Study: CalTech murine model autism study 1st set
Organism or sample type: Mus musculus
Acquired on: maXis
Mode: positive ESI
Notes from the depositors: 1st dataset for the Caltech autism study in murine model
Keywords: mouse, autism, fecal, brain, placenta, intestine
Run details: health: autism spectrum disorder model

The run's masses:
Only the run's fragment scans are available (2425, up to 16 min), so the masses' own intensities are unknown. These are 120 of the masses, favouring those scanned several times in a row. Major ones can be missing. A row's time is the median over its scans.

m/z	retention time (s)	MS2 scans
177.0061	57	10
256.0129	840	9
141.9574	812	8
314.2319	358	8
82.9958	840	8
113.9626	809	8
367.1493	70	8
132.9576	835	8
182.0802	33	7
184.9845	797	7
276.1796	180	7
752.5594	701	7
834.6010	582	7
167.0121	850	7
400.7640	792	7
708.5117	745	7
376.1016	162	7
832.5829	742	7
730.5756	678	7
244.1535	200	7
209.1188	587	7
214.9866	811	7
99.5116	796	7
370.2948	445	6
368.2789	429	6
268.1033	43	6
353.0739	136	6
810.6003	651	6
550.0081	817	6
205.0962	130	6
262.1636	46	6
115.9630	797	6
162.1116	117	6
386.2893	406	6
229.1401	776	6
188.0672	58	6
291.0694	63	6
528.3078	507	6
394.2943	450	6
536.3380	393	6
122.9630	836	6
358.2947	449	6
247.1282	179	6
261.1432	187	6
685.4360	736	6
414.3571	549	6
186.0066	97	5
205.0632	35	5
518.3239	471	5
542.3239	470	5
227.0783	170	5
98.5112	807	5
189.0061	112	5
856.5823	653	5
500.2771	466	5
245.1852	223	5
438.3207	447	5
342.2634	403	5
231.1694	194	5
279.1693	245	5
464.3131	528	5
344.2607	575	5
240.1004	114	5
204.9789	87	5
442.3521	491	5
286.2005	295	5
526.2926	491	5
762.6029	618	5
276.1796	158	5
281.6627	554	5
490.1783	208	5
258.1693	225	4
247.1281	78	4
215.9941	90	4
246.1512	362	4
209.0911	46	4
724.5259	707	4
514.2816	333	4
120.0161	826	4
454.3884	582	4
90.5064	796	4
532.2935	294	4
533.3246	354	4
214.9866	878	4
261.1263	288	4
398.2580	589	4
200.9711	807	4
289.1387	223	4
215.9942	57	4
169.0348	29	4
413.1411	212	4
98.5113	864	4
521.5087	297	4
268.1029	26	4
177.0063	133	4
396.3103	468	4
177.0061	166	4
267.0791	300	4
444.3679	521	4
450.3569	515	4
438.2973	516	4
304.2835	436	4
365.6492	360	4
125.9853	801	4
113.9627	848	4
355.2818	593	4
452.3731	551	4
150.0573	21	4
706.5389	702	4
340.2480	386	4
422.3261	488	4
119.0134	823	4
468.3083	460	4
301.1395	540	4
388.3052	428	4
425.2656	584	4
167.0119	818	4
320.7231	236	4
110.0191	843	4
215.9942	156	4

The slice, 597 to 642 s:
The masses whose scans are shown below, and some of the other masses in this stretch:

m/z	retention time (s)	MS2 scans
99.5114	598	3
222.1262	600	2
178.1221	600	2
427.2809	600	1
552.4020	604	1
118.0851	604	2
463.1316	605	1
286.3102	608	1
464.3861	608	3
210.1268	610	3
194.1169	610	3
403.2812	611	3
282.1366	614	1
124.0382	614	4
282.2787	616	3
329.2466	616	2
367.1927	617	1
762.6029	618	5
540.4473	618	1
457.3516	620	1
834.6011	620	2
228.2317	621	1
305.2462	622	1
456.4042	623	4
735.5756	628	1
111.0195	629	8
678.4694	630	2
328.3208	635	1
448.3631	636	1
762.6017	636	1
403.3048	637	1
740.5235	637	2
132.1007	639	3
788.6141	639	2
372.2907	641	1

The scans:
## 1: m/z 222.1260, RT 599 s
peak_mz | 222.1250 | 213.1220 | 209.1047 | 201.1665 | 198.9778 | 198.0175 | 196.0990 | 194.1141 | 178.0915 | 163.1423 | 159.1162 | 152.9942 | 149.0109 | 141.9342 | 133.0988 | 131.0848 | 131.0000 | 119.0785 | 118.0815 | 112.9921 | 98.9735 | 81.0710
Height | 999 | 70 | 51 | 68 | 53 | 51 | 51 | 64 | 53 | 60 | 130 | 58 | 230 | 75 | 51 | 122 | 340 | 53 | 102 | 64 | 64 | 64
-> By mass alone: 163.1423 C7H19N2O2+, 159.1162 C12H15+, 131.0848 C10H11+.

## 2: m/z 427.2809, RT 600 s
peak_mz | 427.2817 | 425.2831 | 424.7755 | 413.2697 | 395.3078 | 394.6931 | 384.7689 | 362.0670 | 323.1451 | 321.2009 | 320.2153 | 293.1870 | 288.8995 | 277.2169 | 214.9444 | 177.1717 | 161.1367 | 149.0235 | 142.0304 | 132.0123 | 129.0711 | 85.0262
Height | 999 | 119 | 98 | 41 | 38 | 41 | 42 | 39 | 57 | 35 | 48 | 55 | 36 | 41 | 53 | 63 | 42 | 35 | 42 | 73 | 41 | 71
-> Ion formula probably C25H40NaO4+. Another ion of the same compound would help confirm this.

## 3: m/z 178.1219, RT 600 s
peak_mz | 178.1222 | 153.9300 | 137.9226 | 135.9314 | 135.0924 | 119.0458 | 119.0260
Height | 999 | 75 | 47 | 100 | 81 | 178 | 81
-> Ion formula probably C11H16NO+. This scan alone may not settle the call.

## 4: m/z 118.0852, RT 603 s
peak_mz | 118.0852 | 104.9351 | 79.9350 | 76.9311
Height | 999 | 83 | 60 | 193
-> Ion formula probably C5H12NO2+.

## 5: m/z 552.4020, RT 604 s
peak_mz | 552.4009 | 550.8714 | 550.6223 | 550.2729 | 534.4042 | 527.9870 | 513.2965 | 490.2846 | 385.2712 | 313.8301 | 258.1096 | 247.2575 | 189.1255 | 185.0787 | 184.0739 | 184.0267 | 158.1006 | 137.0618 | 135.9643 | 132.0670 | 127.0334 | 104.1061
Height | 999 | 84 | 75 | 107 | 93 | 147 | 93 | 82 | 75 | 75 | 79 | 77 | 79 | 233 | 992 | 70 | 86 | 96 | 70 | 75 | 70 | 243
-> Fragments: 385.2712 C18H42O6P+, 189.1255 C13H17O+, 104.1061 C5H14NO+. Fragments are those of a lysophosphatidylcholine. Mass fits LPC 20:0, C28H58NO7P, as [M+H]+. Branching and the place of the chain on the backbone are not determined.

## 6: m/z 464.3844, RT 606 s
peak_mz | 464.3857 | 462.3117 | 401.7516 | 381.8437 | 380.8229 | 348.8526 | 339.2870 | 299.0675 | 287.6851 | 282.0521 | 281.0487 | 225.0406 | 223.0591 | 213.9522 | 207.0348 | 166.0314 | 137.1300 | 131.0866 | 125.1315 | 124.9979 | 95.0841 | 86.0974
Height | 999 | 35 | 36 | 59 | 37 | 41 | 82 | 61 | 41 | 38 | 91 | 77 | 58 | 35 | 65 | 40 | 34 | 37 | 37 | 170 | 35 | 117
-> By mass alone: 125.1315 C9H17+, 86.0974 C5H12N+. Often a marker: 86.0974 (leucine or isoleucine immonium); isomers are possible.

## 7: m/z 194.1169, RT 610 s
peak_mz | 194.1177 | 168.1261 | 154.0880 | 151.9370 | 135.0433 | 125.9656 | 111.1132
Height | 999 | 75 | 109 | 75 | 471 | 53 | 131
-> Precursor loses C3H9N to 135.0433. Ion formula probably C11H16NO2+. Estimated probability 0.80.

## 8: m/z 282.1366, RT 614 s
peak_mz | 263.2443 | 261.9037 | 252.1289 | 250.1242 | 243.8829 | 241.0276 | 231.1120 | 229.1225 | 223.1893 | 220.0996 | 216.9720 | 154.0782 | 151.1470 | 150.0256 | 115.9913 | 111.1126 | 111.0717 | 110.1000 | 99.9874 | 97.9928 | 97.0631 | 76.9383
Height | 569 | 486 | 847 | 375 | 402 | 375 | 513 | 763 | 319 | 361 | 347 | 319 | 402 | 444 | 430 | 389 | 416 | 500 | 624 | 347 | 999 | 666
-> No annotation.

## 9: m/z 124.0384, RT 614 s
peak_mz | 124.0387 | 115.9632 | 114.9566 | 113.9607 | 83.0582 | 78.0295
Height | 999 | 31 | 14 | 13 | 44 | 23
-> Ion formula probably C6H6NO2+.

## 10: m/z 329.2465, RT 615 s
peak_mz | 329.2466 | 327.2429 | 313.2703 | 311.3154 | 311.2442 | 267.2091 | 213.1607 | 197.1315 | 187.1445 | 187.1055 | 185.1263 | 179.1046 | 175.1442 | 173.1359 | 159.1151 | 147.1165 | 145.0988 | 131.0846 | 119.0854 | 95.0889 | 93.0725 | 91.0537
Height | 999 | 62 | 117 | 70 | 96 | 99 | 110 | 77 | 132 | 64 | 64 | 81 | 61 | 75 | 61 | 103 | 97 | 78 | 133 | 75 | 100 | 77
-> Peaks explained: 267.2091 C20H27+, 213.1607 C16H21+, 179.1046 C11H15O2+, 147.1165 C11H15+, 131.0846 C10H11+, 119.0854 C9H11+. Ion formula probably C22H33O2+.

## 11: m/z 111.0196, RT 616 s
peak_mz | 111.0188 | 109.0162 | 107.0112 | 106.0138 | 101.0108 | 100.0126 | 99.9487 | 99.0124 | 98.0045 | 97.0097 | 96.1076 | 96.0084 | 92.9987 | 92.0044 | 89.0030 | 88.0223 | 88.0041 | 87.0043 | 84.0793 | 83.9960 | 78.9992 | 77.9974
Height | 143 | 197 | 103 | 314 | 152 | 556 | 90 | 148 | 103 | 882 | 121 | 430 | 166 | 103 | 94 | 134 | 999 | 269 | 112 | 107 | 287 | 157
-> By mass alone: 96.0084 C4H2NO2+.

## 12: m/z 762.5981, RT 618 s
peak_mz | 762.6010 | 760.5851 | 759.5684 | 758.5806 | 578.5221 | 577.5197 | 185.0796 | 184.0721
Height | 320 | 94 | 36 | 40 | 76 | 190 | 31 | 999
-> Assigned ions: 577.5197 C37H69O4+, 184.0721 C5H15NO4P+. Fragments are those of a phosphatidylcholine. Mass fits PC 34:0, C42H84NO8P, as [M+H]+. Only the total of carbons and double bonds is known.

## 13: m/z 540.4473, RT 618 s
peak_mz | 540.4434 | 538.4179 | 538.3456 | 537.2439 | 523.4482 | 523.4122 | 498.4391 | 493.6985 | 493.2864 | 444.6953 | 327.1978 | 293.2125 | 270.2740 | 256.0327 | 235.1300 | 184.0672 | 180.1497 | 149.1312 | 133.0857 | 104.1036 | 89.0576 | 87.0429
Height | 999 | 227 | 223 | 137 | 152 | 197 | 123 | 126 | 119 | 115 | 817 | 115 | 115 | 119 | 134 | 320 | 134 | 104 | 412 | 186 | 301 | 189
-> Ion formula probably C28H62NO8+. This scan alone may not settle the call.

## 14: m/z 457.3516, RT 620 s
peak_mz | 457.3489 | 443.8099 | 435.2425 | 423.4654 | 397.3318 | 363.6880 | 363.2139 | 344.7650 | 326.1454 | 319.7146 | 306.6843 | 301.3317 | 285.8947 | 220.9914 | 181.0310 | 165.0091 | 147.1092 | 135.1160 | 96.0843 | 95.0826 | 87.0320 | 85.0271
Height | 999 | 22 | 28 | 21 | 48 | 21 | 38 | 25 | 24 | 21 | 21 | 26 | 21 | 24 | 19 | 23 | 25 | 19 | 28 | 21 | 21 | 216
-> Precursor loses C2H4O2 to 397.3318. Assigned product ions: 397.3318 C24H45O4+, 135.1160 C10H15+, 85.0271 C4H5O2+. Ion formula probably C26H49O6+. Estimated probability 0.59.

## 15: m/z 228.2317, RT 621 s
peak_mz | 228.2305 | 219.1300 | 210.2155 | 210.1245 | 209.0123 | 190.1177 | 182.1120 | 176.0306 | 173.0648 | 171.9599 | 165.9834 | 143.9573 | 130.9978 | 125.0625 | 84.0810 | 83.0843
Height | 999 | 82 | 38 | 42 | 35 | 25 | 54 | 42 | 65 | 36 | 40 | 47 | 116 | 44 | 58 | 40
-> By mass alone: 84.0810 C5H10N+, 83.0843 C6H11+. Often a marker: 84.0810 (lysine or pipecolate immonium); isomers are possible.

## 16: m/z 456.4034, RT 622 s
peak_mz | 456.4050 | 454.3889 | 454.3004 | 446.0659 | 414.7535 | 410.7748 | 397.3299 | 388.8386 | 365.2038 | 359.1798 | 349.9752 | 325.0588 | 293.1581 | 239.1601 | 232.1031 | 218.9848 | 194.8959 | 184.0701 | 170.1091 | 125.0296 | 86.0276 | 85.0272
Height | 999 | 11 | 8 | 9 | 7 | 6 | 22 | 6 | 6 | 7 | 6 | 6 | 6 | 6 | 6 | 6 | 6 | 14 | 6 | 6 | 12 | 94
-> Precursor loses C3H9N to 397.3299. Fragment formulas: 397.3299 C24H45O4+, 85.0272 C4H5O2+. Ion formula probably C27H54NO4+. Estimated probability 0.85. Class: Fatty Acyls.

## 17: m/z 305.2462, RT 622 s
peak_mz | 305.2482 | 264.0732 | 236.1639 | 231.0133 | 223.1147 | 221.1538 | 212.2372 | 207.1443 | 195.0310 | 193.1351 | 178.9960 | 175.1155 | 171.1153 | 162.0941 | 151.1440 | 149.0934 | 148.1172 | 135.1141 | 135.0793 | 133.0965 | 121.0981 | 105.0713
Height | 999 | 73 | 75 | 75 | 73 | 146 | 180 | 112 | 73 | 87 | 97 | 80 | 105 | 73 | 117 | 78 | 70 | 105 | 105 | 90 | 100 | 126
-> Fragment formulas: 221.1538 C14H21O2+, 135.0793 C9H11O+. Ion formula probably C20H33O2+.

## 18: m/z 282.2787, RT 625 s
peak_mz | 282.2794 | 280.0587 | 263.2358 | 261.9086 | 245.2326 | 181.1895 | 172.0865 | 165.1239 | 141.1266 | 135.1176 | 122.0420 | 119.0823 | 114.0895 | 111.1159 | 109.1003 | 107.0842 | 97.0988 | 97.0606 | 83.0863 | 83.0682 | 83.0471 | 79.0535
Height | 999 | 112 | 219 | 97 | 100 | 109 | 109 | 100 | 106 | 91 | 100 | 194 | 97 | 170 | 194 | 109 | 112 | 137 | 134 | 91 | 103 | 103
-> Assigned ions: 111.1159 C8H15+, 109.1003 C8H13+. Ion formula probably C18H36NO+.

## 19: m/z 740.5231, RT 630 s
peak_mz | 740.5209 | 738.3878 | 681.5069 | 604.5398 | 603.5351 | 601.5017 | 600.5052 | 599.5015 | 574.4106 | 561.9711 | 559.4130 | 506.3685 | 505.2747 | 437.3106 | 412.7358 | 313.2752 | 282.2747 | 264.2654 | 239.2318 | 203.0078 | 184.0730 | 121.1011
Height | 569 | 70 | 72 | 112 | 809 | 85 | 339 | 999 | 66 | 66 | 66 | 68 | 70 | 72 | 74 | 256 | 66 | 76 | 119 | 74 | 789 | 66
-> Ion formula C41H75NO8P+; adduct and structure open. Estimated probability 0.96. Class: Glycerophospholipids.

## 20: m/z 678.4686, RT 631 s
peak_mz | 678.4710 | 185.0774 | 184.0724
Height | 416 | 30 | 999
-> Ion C35H69NO9P+, likely [M+H]+ of C35H68NO9P; structure open. Estimated probability 0.74. Class: Glycerophospholipids. This scan alone may not settle the call.

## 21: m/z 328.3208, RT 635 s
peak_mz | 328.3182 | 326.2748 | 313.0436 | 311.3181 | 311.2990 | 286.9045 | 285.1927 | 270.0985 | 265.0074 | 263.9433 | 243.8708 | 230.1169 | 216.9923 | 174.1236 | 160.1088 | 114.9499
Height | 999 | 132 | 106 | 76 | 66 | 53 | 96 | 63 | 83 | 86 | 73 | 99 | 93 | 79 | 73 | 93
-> Ion formula probably C20H42NO2+.

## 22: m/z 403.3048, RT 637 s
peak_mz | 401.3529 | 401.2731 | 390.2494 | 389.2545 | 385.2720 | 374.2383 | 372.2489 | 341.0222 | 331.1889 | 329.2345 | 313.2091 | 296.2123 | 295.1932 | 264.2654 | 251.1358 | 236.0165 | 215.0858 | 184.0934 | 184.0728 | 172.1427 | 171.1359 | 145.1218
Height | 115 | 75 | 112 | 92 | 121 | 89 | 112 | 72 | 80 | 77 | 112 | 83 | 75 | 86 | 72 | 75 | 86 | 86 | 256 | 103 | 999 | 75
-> Peaks explained: 171.1359 C10H19O2+, 145.1218 C8H17O2+. Ion formula probably C22H43O6+. Estimated probability 0.69.
Possible structures for C22H42O6 [M+H]+ (probability):
Triethylene glycol bis(2-ethylhexanoate), CCCCC(CC)C(=O)OCCOCCOCCOC(=O)C(CC)CCCC, p=0.14
something else, p=0.86

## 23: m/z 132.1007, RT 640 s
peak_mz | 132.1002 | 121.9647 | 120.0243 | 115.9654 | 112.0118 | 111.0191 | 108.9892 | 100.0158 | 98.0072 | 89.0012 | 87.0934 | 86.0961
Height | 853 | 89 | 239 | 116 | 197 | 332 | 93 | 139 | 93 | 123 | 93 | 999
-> Precursor loses CH2O2 to 86.0961. Ion formula C6H14NO2+; adduct and structure open. This scan alone may not settle the call.

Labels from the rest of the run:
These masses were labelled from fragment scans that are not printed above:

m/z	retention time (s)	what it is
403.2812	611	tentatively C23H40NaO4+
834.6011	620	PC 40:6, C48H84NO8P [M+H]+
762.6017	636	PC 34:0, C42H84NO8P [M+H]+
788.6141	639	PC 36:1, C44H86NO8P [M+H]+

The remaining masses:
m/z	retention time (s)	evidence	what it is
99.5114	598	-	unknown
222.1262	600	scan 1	unknown
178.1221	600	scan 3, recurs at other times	tentatively C11H16NO+ (perhaps background, or a peak's tail)
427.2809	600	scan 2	tentatively C25H40NaO4+
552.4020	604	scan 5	LPC 20:0, C28H58NO7P [M+H]+
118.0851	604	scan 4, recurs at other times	tentatively C5H12NO2+ (perhaps background, or a peak's tail)
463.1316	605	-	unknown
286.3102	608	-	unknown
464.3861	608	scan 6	unknown
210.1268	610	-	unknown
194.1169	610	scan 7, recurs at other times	tentatively C11H16NO2+ (perhaps background, or a peak's tail)
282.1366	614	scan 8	unknown
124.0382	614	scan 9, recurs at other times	tentatively C6H6NO2+ (perhaps background, or a peak's tail)
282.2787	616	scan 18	tentatively C18H36NO+
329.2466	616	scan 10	tentatively C22H33O2+
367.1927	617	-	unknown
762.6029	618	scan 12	PC 34:0, C42H84NO8P [M+H]+
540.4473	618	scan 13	tentatively C28H62NO8+
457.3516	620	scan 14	tentatively C26H49O6+
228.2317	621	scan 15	unknown
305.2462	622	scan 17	tentatively C20H33O2+
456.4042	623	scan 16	tentatively C27H54NO4+
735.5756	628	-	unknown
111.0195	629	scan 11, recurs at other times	unknown (perhaps background, or a peak's tail)
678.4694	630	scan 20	probably C35H68NO9P [M+H]+
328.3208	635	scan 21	tentatively C20H42NO2+
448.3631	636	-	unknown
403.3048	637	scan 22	tentatively C22H43O6+
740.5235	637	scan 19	C41H75NO8P+
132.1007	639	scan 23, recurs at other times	probably C6H14NO2+ (perhaps background, or a peak's tail)
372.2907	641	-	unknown